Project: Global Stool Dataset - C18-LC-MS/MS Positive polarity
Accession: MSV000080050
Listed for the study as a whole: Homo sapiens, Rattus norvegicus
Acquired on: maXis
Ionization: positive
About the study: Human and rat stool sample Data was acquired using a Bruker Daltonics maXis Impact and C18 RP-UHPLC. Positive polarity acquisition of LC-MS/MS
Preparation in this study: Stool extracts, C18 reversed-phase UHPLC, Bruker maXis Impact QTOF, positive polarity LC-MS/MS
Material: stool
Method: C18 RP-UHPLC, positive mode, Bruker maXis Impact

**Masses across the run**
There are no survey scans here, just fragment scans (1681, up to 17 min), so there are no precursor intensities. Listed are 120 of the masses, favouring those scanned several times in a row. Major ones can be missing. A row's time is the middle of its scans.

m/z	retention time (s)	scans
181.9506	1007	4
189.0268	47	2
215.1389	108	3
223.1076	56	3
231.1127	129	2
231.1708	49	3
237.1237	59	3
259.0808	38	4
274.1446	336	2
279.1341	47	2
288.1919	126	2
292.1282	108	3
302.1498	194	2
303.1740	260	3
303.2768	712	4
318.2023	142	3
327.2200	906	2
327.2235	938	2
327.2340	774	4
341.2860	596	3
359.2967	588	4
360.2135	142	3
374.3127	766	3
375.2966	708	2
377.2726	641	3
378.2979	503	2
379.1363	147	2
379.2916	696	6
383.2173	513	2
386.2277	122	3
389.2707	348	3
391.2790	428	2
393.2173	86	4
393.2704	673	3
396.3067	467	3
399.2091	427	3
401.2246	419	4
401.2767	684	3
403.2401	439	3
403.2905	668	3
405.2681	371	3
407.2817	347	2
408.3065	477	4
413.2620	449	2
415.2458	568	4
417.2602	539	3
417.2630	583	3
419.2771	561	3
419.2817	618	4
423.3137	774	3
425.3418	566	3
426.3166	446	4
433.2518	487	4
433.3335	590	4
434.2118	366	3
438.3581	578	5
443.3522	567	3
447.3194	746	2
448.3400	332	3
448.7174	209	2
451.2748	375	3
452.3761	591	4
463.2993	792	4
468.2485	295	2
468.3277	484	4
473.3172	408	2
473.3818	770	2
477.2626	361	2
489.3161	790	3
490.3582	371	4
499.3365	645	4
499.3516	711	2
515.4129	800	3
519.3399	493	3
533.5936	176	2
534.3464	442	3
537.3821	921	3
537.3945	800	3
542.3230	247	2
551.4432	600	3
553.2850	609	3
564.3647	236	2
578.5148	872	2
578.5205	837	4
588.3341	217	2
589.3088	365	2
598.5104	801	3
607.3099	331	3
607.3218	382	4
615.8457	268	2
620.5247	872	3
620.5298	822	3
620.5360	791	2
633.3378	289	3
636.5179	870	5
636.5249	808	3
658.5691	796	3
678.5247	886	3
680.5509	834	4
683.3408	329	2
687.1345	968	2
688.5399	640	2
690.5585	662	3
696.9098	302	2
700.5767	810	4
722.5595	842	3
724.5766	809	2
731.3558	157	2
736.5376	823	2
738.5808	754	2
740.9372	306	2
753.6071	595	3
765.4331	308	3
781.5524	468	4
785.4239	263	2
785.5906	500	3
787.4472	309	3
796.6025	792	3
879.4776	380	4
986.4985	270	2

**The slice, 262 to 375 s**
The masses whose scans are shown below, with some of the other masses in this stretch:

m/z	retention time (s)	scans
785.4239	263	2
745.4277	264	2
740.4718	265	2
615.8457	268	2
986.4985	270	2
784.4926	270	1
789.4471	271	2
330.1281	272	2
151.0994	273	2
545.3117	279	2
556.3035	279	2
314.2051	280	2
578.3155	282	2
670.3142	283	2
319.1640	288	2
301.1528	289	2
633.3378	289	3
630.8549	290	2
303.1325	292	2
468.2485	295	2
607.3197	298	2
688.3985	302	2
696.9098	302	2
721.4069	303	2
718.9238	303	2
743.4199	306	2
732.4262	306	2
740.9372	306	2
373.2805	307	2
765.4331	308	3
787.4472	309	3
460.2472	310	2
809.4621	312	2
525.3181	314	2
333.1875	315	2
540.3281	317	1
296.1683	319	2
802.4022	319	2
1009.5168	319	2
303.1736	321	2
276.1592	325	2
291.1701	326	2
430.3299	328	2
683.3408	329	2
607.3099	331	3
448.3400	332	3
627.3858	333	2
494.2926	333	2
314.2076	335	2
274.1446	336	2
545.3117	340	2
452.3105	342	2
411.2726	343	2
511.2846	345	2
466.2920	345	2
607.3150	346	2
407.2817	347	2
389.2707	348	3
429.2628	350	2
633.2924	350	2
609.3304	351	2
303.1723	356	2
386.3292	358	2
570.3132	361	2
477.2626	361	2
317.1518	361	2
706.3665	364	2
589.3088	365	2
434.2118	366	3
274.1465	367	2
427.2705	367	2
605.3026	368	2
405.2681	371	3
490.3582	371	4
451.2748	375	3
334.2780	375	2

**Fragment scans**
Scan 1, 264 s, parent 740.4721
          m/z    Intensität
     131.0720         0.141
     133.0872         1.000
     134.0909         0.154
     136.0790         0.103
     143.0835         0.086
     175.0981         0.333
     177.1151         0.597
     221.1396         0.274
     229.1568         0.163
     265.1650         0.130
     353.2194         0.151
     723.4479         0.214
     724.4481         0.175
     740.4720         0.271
Best ion formula, uncertain: C32H70NO17+. Confidence 0.56.
Peak assignments:
  131.0720: C6H11O3+
  133.0872: C6H13O3+
  175.0981: C8H15O4+
  221.1396: C10H21O5+
  229.1568: C16H21O+
  265.1650: C12H25O6+
  740.4720: C32H70NO17+ (precursor)

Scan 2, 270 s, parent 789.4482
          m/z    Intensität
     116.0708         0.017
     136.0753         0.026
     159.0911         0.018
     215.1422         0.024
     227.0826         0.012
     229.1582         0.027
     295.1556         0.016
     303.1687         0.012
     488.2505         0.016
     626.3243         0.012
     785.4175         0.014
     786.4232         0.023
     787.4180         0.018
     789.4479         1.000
Best ion formula, uncertain: C38H61N8O10+. This scan alone may not settle the call. Confidence 0.71.
Peak assignments:
  116.0708: C5H10NO2+
  136.0753: C8H10NO+
  159.0911: C10H11N2+
  215.1422: C15H19O+
  229.1582: C16H21O+
  789.4479: C38H61N8O10+ (precursor)

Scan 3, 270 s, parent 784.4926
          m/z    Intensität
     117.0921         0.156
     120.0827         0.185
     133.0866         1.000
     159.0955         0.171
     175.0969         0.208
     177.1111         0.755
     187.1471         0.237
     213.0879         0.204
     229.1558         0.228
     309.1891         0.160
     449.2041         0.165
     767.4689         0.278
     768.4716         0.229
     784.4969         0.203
[M+NH4]+ of C34H70O18, probably HO-PEG17-OH, OCCOCCOCCOCCOCCOCCOCCOCCOCCOCCOCCOCCOCCOCCOCCOCCOCCO. This scan alone may not settle the call. Confidence 0.74.
Ranked candidates for C34H70O18 [M+NH4]+:
  0.74 HO-PEG17-OH, OCCOCCOCCOCCOCCOCCOCCOCCOCCOCCOCCOCCOCCOCCOCCOCCOCCO
  0.26 none of these
Peak assignments:
  117.0921: C6H13O2+
  133.0866: C6H13O3+ from *CCOCCOCCO
  175.0969: C8H15O4+
  177.1111: C8H17O4+ from *CCOCCOCCOCCO
  187.1471: C14H19+
  309.1891: C14H29O7+ from *CCOCCOCCOCCOCCOCCOCCO
  767.4689: C34H71O18+ loss of NH3
  784.4969: C34H74NO18+ (precursor)

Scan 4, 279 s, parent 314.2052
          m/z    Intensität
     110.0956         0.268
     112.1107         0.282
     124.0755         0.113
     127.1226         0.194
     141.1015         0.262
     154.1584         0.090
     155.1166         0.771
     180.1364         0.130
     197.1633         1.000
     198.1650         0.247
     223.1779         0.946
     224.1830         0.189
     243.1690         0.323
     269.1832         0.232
Likely formula C15H27N3O4 ([M+H]+, ion C15H28N3O4+). This scan alone may not settle the call. Confidence 0.70.
Peak assignments:
  110.0956: C7H12N+
  112.1107: C7H14N+
  124.0755: C7H10NO+
  127.1226: C7H15N2+
  141.1015: C7H13N2O+
  154.1584: C10H20N+
  155.1166: C8H15N2O+
  180.1364: C11H18NO+
  197.1633: C11H21N2O+
  223.1779: C13H23N2O+ loss of C2H5NO3
  243.1690: C12H23N2O3+ loss of C3H5NO
  269.1832: C14H25N2O3+ loss of CH3NO

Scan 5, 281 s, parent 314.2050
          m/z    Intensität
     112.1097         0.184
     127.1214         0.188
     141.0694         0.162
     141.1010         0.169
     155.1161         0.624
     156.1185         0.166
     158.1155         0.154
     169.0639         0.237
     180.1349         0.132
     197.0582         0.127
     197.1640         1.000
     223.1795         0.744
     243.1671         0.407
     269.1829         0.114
Best ion formula, uncertain: C15H28N3O4+. This scan alone may not settle the call. Confidence 0.81.
Peak assignments:
  127.1214: C7H15N2+
  141.0694: C11H9+
  141.1010: C7H13N2O+
  155.1161: C8H15N2O+
  169.0639: C12H9O+
  180.1349: C6H18N3O3+
  197.1640: C11H21N2O+
  223.1795: C13H23N2O+ loss of C2H5NO3
  269.1829: C14H25N2O3+ loss of CH3NO

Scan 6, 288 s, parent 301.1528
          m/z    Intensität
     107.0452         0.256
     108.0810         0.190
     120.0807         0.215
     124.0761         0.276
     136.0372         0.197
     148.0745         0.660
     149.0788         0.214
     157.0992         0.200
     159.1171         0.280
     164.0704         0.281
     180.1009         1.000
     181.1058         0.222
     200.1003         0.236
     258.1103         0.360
Likely formula C17H20N2O3 ([M+H]+, ion C17H21N2O3+). This scan alone may not settle the call. Confidence 0.74.
Peak assignments:
  107.0452: C2H7N2O3+
  108.0810: C7H10N+
  120.0807: C8H10N+
  124.0761: C7H10NO+
  148.0745: C9H10NO+
  159.1171: C12H15+
  164.0704: C9H10NO2+
  180.1009: C10H14NO2+
  258.1103: C15H16NO3+ loss of C2H5N

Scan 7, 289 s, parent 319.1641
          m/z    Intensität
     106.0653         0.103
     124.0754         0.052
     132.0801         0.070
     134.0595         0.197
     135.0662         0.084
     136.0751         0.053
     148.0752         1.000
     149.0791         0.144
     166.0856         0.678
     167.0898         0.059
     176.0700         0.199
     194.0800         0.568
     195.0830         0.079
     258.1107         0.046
Likely formula C17H22N2O4 ([M+H]+, ion C17H23N2O4+). Confidence 0.87.
Peak assignments:
  106.0653: C7H8N+
  124.0754: C7H10NO+
  132.0801: C9H10N+
  134.0595: C8H8NO+
  135.0662: C5H11O4+
  136.0751: C8H10NO+
  148.0752: C9H10NO+
  166.0856: C9H12NO2+
  176.0700: C10H10NO2+
  194.0800: C10H12NO3+
  258.1107: C15H16NO3+ loss of C2H7NO

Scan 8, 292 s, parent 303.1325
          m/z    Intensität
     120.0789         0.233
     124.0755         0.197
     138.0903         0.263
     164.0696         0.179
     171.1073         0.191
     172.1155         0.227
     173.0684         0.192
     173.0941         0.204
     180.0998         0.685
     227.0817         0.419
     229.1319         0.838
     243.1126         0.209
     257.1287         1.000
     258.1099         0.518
Likely formula C16H18N2O4 ([M+H]+, ion C16H19N2O4+). This scan alone may not settle the call. Confidence 0.77.
Peak assignments:
  124.0755: C7H10NO+
  138.0903: C8H12NO+
  164.0696: C9H10NO2+
  173.0941: C12H13O+
  180.0998: C10H14NO2+
  227.0817: C13H11N2O2+ loss of C3H8O2
  229.1319: C14H17N2O+ loss of C2H2O3
  243.1126: C14H15N2O2+ loss of C2H4O2
  257.1287: C15H17N2O2+ loss of CH2O2
  258.1099: C15H16NO3+ loss of CH3NO

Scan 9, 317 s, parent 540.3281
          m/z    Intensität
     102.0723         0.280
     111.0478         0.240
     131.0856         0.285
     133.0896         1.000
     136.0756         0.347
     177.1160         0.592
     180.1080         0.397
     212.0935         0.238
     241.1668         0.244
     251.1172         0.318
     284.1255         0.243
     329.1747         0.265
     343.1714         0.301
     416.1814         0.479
Best ion formula, uncertain: C30H47NNaO6+. Another ion of the same compound would help confirm this. Confidence 0.77.
Peak assignments:
  131.0856: C10H11+
  136.0756: C8H10NO+
  212.0935: C10H14NO4+

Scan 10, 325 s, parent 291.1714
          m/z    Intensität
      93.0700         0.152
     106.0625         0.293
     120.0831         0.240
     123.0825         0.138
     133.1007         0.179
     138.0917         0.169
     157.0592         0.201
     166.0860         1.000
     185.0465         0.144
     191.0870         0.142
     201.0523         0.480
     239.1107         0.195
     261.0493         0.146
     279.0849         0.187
Best ion formula, uncertain: C16H23N2O3+. This scan alone may not settle the call. Some main peaks are unassigned, so the spectrum may be mixed.

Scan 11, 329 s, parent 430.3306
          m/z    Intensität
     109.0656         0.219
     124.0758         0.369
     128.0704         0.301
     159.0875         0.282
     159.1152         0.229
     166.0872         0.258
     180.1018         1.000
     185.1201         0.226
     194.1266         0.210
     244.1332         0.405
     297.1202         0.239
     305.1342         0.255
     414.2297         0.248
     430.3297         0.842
Best ion formula, uncertain: C27H44NO3+. This scan alone may not settle the call.

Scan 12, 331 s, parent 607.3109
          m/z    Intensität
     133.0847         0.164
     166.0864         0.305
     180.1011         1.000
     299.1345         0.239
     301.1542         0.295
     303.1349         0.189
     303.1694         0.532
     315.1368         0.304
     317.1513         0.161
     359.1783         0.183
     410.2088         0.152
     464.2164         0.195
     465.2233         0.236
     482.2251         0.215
Likely formula C33H42N4O7 ([M+H]+, ion C33H43N4O7+). This scan alone may not settle the call. Confidence 0.75.
Peak assignments:
  166.0864: C9H12NO2+
  180.1011: C10H14NO2+
  299.1345: C12H19N4O5+
  465.2233: C28H33O6+
  482.2251: C26H32N3O6+

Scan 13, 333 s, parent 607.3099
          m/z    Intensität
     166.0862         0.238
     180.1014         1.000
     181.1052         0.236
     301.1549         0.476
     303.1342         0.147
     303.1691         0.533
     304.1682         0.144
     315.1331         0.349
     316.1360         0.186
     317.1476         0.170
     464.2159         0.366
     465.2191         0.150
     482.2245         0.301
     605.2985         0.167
Likely formula C33H42N4O7 ([M+H]+, ion C33H43N4O7+). Confidence 0.78. Class: Tetrapyrroles and derivatives. This scan alone may not settle the call.
Peak assignments:
  166.0862: C9H12NO2+
  180.1014: C10H14NO2+
  301.1549: C17H21N2O3+
  303.1342: C16H19N2O4+
  464.2159: C26H30N3O5+
  482.2245: C26H32N3O6+

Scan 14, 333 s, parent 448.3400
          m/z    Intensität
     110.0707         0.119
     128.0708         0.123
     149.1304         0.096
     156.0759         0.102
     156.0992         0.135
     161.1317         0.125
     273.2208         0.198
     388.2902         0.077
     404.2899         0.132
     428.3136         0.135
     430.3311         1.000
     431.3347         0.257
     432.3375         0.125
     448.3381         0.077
Best ion formula, uncertain: C27H46NO4+. Confidence 0.61. Class: Steroids and steroid derivatives.
Peak assignments:
  128.0708: C6H10NO2+
  161.1317: C12H17+
  273.2208: C19H29O+
  430.3311: C27H44NO3+ loss of H2O
  448.3381: C27H46NO4+ (precursor)

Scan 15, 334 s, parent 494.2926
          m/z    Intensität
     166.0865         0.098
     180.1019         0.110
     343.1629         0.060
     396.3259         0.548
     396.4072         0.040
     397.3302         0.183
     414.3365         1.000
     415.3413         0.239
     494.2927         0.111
Likely formula C27H43NO5S ([M+H]+, ion C27H44NO5S+). Confidence 0.77.
Peak assignments:
  166.0865: C9H12NO2+
  180.1019: C10H14NO2+
  396.3259: C27H42NO+ loss of H2O4S
  414.3365: C27H44NO2+ loss of SO3
  494.2927: C27H44NO5S+ (precursor)

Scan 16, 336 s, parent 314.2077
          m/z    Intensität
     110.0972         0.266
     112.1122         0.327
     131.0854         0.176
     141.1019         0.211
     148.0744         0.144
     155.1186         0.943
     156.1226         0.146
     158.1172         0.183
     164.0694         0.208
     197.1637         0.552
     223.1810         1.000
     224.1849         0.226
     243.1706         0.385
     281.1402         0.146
Best ion formula, uncertain: C15H28N3O4+. The call may need more than this one scan. Confidence 0.58.
Ranked candidates for C15H27N3O4 [M+H]+:
  0.18 Val-Val-Pro, CC(C)C(N)C(=O)NC(C(=O)N1CCCC1C(=O)O)C(C)C
  0.82 none of these
Peak assignments:
  110.0972: C7H12N+
  112.1122: C7H14N+
  131.0854: C10H11+
  141.1019: C7H13N2O+
  148.0744: C9H10NO+
  155.1186: C8H15N2O+
  158.1172: C8H16NO2+
  164.0694: C9H10NO2+
  197.1637: C11H21N2O+
  223.1810: C13H23N2O+ loss of C2H5NO3
  243.1706: C12H23N2O3+ loss of C3H5NO

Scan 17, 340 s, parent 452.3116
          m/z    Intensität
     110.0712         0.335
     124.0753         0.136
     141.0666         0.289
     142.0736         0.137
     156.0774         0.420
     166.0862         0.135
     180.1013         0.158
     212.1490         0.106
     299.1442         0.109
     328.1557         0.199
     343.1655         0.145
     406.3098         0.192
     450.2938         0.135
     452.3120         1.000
Likely formula C24H41N3O5 ([M+H]+, ion C24H42N3O5+). This scan alone may not settle the call. Confidence 0.73.
Peak assignments:
  110.0712: C5H8N3+
  124.0753: C7H10NO+
  141.0666: C6H9N2O2+
  156.0774: C6H10N3O2+
  166.0862: C9H12NO2+
  180.1013: C10H14NO2+
  406.3098: C23H40N3O3+ loss of CH2O2
  452.3120: C24H42N3O5+ (precursor)

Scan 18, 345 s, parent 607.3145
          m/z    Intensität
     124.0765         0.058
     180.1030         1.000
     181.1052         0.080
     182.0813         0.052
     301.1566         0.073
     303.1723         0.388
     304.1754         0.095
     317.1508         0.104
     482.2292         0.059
Likely formula C33H42N4O7 ([M+H]+, ion C33H43N4O7+). Confidence 0.88. Class: Tetrapyrroles and derivatives.
Peak assignments:
  124.0765: C7H10NO+
  180.1030: C10H14NO2+
  182.0813: C9H12NO3+

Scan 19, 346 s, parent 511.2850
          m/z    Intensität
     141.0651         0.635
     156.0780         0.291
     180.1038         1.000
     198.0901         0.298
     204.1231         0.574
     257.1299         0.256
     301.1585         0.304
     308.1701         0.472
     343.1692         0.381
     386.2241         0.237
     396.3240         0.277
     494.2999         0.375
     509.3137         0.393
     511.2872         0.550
Best ion formula, uncertain: C26H43N2O6S+. This scan alone may not settle the call. Confidence 0.72.
Ranked candidates for C26H42N2O6S [M+H]+:
  0.25 Leukotriene d4 methyl ester, CCCCCC=CCC=CC=CC=CC(SCC(N)C(=O)NCC(=O)O)C(O)CCCC(=O)OC
  0.75 none of these
Peak assignments:
  141.0651: C6H9N2O2+
  198.0901: C13H12NO+
  204.1231: C9H18NO4+
  308.1701: C17H26NO2S+
  343.1692: C16H27N2O4S+
  511.2872: C26H43N2O6S+ (precursor)

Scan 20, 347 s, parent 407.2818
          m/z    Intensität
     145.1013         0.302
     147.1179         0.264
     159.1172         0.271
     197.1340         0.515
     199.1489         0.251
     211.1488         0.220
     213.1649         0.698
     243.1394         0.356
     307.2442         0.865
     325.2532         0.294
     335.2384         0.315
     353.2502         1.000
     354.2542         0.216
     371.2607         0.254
Ion formula C24H39O5+; adduct and structure open. Confidence 0.92. Class: Steroids and steroid derivatives. This scan alone may not settle the call.
Ranked candidates for C24H38O5 [M+H]+:
  0.16 3-alpha-7-beta-12-keto, CC(CCC(=O)O)C1CCC2C3C(O)CC4CC(O)CCC4(C)C3CC(=O)C12C
  0.03 3beta,7alpha,12alpha-Trihydroxychol-5-en-24-oic Acid, CC(CCC(=O)O)C1CCC2C3C(O)C=C4CC(O)CCC4(C)C3CC(O)C12C
  0.03 7-Ketodeoxycholic acid, CC(CCC(=O)O)C1CCC2C3C(=O)CC4CC(O)CCC4(C)C3CC(O)C12C
  0.78 none of these
Peak assignments:
  145.1013: C11H13+
  147.1179: C11H15+
  159.1172: C12H15+
  197.1340: C15H17+
  199.1489: C15H19+
  211.1488: C16H19+
  213.1649: C16H21+
  325.2532: C23H33O+
  335.2384: C24H31O+
  353.2502: C24H33O2+ loss of 3 H2O
  371.2607: C24H35O3+ loss of 2 H2O

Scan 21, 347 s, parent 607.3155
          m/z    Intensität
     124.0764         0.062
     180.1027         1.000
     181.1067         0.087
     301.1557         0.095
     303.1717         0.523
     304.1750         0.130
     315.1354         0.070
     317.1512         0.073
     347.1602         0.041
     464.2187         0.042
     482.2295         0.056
Likely formula C33H42N4O7 ([M+H]+, ion C33H43N4O7+). Confidence 0.87. Class: Tetrapyrroles and derivatives.
Peak assignments:
  124.0764: C7H10NO+
  180.1027: C10H14NO2+

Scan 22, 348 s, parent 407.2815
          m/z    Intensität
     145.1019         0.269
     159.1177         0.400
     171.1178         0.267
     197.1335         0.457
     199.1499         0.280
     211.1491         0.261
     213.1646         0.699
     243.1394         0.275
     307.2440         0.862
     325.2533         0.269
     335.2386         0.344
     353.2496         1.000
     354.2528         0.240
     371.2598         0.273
Tentatively 3-alpha-7-beta-12-keto, CC(CCC(=O)O)C1CCC2C3C(O)CC4CC(O)CCC4(C)C3CC(=O)C12C (C24H38O5, [M+H]+). This scan alone may not settle the call. Confidence 0.63.
Ranked candidates for C24H38O5 [M+H]+:
  0.63 3-alpha-7-beta-12-keto, CC(CCC(=O)O)C1CCC2C3C(O)CC4CC(O)CCC4(C)C3CC(=O)C12C
  0.05 3alpha,12beta-Dihydroxy-11-oxo-5beta-cholan-24-oic Acid, CC(CCC(=O)O)C1CCC2C3CCC4CC(O)CCC4(C)C3C(=O)C(O)C12C
  0.03 CC(CCC(=O)O)C1CC(=O)C2C3CCC4CC(O)CCC4(C)C3CC(O)C12C
  0.29 none of these
Peak assignments:
  145.1019: C11H13+
  159.1177: C12H15+
  171.1178: C13H15+
  197.1335: C15H17+
  199.1499: C15H19+
  211.1491: C16H19+
  213.1646: C16H21+
  307.2440: C23H31+
  325.2533: C23H33O+
  335.2386: C24H31O+
  353.2496: C24H33O2+ loss of 3 H2O
  371.2598: C24H35O3+ loss of 2 H2O

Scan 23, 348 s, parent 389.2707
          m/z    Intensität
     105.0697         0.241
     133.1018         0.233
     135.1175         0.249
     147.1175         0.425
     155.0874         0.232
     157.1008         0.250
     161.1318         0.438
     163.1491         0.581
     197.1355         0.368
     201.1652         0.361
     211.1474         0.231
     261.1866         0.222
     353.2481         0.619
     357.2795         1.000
Best ion formula, uncertain: C24H37O4+. Confidence 0.80.
Peak assignments:
  105.0697: C8H9+
  133.1018: C10H13+
  135.1175: C10H15+
  147.1175: C11H15+
  157.1008: C12H13+
  161.1318: C12H17+
  163.1491: C12H19+
  201.1652: C15H21+
  211.1474: C16H19+
  261.1866: C17H25O2+
  353.2481: C24H33O2+ loss of 2 H2O

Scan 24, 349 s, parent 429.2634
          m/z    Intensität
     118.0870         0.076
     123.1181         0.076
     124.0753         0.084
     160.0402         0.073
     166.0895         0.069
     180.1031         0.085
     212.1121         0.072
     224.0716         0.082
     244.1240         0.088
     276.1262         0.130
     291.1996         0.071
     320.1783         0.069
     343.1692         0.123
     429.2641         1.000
Comes out with scan 22, and the two masses fit one molecule, C24H38O5, as [M+H]+ there and [M+Na]+ here. The ion is then C24H38NaO5+.

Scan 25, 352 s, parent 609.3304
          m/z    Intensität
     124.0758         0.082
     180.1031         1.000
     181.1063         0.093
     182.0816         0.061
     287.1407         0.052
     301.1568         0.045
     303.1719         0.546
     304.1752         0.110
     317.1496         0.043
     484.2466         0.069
Likely formula C33H44N4O7 ([M+H]+, ion C33H45N4O7+). Confidence 0.81. Class: Tetrapyrroles and derivatives. This scan alone may not settle the call.
Ranked candidates for C33H44N4O7 [M+H]+:
  0.22 CCC1=C(C)C(Cc2[nH]c(Cc3[nH]c(CC4NC(=O)C(C)=C4CCO)c(C)c3CCC(=O)O)c(CCC(=O)O)c2C)NC1=O
  0.03 CC=C1C(=O)NC(Cc2[nH]c(Cc3[nH]c(=CC4NC(=O)C(C)C4CC)c(=CO)c3CCC(=O)O)c(CCC(=O)O)c2C)C1C
  0.03 CCC1C(=O)NC(Cc2[nH]c(Cc3[nH]c(C=C4NC(=O)C(C)C4CC)c(C)c3CCC(=O)O)c(CCC(=O)O)c2C)C1=CO
  0.72 none of these
Peak assignments:
  124.0758: C7H10NO+
  180.1031: C10H14NO2+
  182.0816: C9H12NO3+
  317.1496: C17H21N2O4+

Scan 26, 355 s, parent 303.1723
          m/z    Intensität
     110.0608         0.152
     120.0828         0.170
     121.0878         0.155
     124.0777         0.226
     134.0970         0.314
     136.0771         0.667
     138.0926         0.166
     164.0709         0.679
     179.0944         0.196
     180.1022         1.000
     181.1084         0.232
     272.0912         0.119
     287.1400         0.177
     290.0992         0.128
Best ion formula, uncertain: C17H23N2O3+. This scan alone may not settle the call. Confidence 0.63.
Peak assignments:
  110.0608: C6H8NO+
  134.0970: C9H12N+
  136.0771: C8H10NO+
  138.0926: C8H12NO+
  164.0709: C9H10NO2+
  180.1022: C10H14NO2+
  287.1400: C16H19N2O3+ loss of CH4

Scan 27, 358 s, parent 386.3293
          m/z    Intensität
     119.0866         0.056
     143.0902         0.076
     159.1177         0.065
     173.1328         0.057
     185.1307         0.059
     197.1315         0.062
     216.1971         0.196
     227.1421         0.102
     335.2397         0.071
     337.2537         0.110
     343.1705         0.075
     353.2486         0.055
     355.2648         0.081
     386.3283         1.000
Best ion formula, uncertain: C22H44NO4+. This scan alone may not settle the call.

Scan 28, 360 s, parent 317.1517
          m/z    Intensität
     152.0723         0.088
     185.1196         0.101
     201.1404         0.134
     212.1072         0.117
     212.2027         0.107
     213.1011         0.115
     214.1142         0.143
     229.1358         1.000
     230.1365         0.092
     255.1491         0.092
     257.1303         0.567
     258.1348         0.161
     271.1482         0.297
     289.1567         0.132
Likely formula C17H20N2O4 ([M+H]+, ion C17H21N2O4+). Confidence 0.93.
Peak assignments:
  152.0723: C8H10NO2+
  201.1404: C13H17N2+
  212.1072: C14H14NO+
  213.1011: C13H13N2O+
  229.1358: C14H17N2O+ loss of C3H4O3
  255.1491: C16H19N2O+ loss of CH2O3
  257.1303: C15H17N2O2+ loss of C2H4O2
  289.1567: C16H21N2O3+ loss of CO

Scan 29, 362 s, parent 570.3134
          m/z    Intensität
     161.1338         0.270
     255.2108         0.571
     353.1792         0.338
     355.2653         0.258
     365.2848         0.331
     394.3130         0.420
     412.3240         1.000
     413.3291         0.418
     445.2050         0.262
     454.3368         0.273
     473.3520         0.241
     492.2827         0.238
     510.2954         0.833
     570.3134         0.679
Likely formula C29H47NO8S ([M+H]+, ion C29H48NO8S+). This scan alone may not settle the call. Confidence 0.78.
Peak assignments:
  161.1338: C12H17+
  255.2108: C19H27+
  353.1792: C19H29O4S+
  454.3368: C26H48NO3S+
  492.2827: C27H42NO5S+ loss of C2H6O3
  570.3134: C29H48NO8S+ (precursor)

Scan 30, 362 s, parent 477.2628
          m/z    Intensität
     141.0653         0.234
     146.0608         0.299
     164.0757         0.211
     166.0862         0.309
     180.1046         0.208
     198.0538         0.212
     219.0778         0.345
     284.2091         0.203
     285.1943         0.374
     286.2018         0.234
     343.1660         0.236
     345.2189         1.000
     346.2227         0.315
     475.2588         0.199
Best ion formula, uncertain: C25H37N2O7+. This scan alone may not settle the call. Confidence 0.56.
Peak assignments:
  141.0653: C6H9N2O2+
  146.0608: C9H8NO+
  166.0862: C9H12NO2+
  198.0538: C12H8NO2+
  285.1943: C18H25N2O+
  286.2018: C15H28NO4+
  345.2189: C20H29N2O3+

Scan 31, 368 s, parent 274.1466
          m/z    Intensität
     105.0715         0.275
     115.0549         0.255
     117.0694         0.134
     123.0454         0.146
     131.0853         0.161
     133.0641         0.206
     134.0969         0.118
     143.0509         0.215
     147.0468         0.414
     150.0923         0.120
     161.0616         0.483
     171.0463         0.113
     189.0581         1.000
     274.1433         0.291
Best ion formula, uncertain: C16H20NO3+.

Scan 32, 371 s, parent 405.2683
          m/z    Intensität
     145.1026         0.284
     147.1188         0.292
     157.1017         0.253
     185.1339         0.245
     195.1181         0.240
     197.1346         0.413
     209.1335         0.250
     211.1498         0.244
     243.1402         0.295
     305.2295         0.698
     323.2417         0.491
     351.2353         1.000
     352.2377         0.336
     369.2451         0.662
Likely 3a-7,12-diketo-cholanic-acid, CC(CCC(=O)O)C1CCC2C3C(=O)CC4CC(O)CCC4(C)C3CC(=O)C12C or a close isomer (C24H36O5, [M+H]+). Confidence 0.80. Class: Steroids and steroid derivatives.
Ranked candidates for C24H36O5 [M+H]+:
  0.43 3a-7,12-diketo-cholanic-acid, CC(CCC(=O)O)C1CCC2C3C(=O)CC4CC(O)CCC4(C)C3CC(=O)C12C
  0.05 CC(CCC(=O)O)C1CC(=O)C2=C3CCC4CC(O)CCC4(C)C3CC(O)C21C
  0.05 CC12CCC(O)CC1CC(=O)C1(C)C2CC(=O)C2(C)C(CCCC(=O)O)CCC21
  0.04 3alpha-Hydroxy-11,12-dioxo-5beta-cholan-24-oic Acid, CC(CCC(=O)O)C1CCC2C3CCC4CC(O)CCC4(C)C3C(=O)C(=O)C12C
  0.03 2beta,3beta-Dihydroxy-6-oxo-5alpha-chol-7-en-24-oic acid, CC(CCC(=O)O)C1CCC2C3=CC(=O)C4CC(O)C(O)CC4(C)C3CCC21C
  0.40 none of these
Peak assignments:
  145.1026: C11H13+
  157.1017: C12H13+
  185.1339: C14H17+
  195.1181: C15H15+
  197.1346: C15H17+
  209.1335: C16H17+
  211.1498: C16H19+
  243.1402: C16H19O2+
  351.2353: C24H31O2+ loss of 3 H2O
  369.2451: C24H33O3+ loss of 2 H2O

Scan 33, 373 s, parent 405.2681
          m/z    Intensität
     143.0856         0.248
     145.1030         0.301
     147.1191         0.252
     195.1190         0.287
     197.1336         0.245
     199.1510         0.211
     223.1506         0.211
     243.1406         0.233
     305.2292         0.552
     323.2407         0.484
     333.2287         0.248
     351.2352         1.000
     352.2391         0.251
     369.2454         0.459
Likely 3a-7,12-diketo-cholanic-acid, CC(CCC(=O)O)C1CCC2C3C(=O)CC4CC(O)CCC4(C)C3CC(=O)C12C or a close isomer (C24H36O5, [M+H]+). Confidence 0.81. Class: Steroids and steroid derivatives.
Ranked candidates for C24H36O5 [M+H]+:
  0.44 3a-7,12-diketo-cholanic-acid, CC(CCC(=O)O)C1CCC2C3C(=O)CC4CC(O)CCC4(C)C3CC(=O)C12C
  0.05 CC(CCC(=O)O)C1CC(=O)C2=C3CCC4CC(O)CCC4(C)C3CC(O)C21C
  0.05 CC12CCC(O)CC1CC(=O)C1(C)C2CC(=O)C2(C)C(CCCC(=O)O)CCC21
  0.04 3alpha-Hydroxy-11,12-dioxo-5beta-cholan-24-oic Acid, CC(CCC(=O)O)C1CCC2C3CCC4CC(O)CCC4(C)C3C(=O)C(=O)C12C
  0.03 2beta,3beta-Dihydroxy-6-oxo-5alpha-chol-7-en-24-oic acid, CC(CCC(=O)O)C1CCC2C3=CC(=O)C4CC(O)C(O)CC4(C)C3CCC21C
  0.39 none of these
Peak assignments:
  143.0856: C11H11+
  145.1030: C11H13+
  195.1190: C15H15+
  197.1336: C15H17+
  243.1406: C16H19O2+
  323.2407: C23H31O+
  351.2352: C24H31O2+ loss of 3 H2O
  369.2454: C24H33O3+ loss of 2 H2O

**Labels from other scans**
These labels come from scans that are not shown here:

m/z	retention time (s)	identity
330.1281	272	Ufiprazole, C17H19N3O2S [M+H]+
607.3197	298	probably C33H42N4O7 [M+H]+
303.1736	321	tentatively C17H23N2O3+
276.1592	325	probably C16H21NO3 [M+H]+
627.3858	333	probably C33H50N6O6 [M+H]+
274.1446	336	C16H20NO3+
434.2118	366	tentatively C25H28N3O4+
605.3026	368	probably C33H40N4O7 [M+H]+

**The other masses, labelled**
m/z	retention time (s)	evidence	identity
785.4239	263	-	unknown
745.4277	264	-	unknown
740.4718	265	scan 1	tentatively C32H70NO17+
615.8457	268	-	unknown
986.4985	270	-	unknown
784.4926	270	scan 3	likely HO-PEG17-OH, C34H70O18 [M+NH4]+, usually a lab contaminant
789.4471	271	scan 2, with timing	tentatively C38H61N8O10+, though it may just be [M+Na]+ of the molecule that gives 784.4926 (likely HO-PEG17-OH), usually a lab contaminant
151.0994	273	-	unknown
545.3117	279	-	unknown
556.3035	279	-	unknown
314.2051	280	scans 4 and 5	probably C15H27N3O4 [M+H]+
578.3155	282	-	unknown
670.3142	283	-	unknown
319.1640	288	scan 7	probably C17H22N2O4 [M+H]+
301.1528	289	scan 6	probably C17H20N2O3 [M+H]+
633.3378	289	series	likely a PEG-type polymer or detergent, one of a series with steps of C2H4O
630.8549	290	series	likely a PEG-type polymer or detergent, one of a series with steps of C2H4O
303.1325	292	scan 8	probably C16H18N2O4 [M+H]+
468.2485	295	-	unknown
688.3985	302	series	likely a PEG-type polymer or detergent, one of a series with steps of C2H4O
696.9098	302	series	likely a PEG-type polymer or detergent, one of a series with steps of C2H4O
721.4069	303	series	likely a PEG-type polymer or detergent, one of a series with steps of C2H4O
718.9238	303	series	likely a PEG-type polymer or detergent, one of a series with steps of C2H4O
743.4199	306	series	likely a PEG-type polymer or detergent, one of a series with steps of C2H4O
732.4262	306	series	likely a PEG-type polymer or detergent, one of a series with steps of C2H4O
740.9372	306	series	likely a PEG-type polymer or detergent, one of a series with steps of C2H4O
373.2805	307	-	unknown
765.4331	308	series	likely a PEG-type polymer or detergent, one of a series with steps of C2H4O
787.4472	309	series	likely a PEG-type polymer or detergent, one of a series with steps of C2H4O
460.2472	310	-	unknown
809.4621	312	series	likely a PEG-type polymer or detergent, one of a series with steps of C2H4O
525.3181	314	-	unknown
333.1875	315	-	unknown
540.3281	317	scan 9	tentatively C30H47NNaO6+
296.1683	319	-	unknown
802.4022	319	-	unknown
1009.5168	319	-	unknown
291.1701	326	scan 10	tentatively C16H23N2O3+ (the spectrum may be mixed)
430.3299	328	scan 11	tentatively C27H44NO3+
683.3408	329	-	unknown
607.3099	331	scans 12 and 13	probably C33H42N4O7 [M+H]+
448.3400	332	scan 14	tentatively C27H46NO4+
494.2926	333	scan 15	probably C27H43NO5S [M+H]+
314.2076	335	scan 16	tentatively C15H28N3O4+
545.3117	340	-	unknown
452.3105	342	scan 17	probably C24H41N3O5 [M+H]+
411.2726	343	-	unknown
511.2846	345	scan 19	tentatively C26H43N2O6S+
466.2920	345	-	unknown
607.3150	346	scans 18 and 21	probably C33H42N4O7 [M+H]+
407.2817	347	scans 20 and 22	tentatively 3-alpha-7-beta-12-keto, C24H38O5 [M+H]+
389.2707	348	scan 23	tentatively C24H37O4+
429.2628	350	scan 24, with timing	probably [M+Na]+ of the molecule that gives 407.2817 (tentatively 3-alpha-7-beta-12-keto)
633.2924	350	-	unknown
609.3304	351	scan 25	probably C33H44N4O7 [M+H]+
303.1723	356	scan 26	tentatively C17H23N2O3+
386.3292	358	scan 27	tentatively C22H44NO4+
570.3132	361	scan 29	probably C29H47NO8S [M+H]+
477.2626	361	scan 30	tentatively C25H37N2O7+
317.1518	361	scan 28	probably C17H20N2O4 [M+H]+
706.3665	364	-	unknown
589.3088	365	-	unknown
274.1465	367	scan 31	tentatively C16H20NO3+
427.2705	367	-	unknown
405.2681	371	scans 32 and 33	likely 3a-7,12-diketo-cholanic-acid or an isomer, C24H36O5 [M+H]+
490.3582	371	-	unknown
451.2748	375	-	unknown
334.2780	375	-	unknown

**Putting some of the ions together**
- At 347 s, 2 masses probably come from one molecule, tentatively 3-alpha-7-beta-12-keto (C24H38O5): 407.2817 [M+H]+ and 429.2628 [M+Na]+.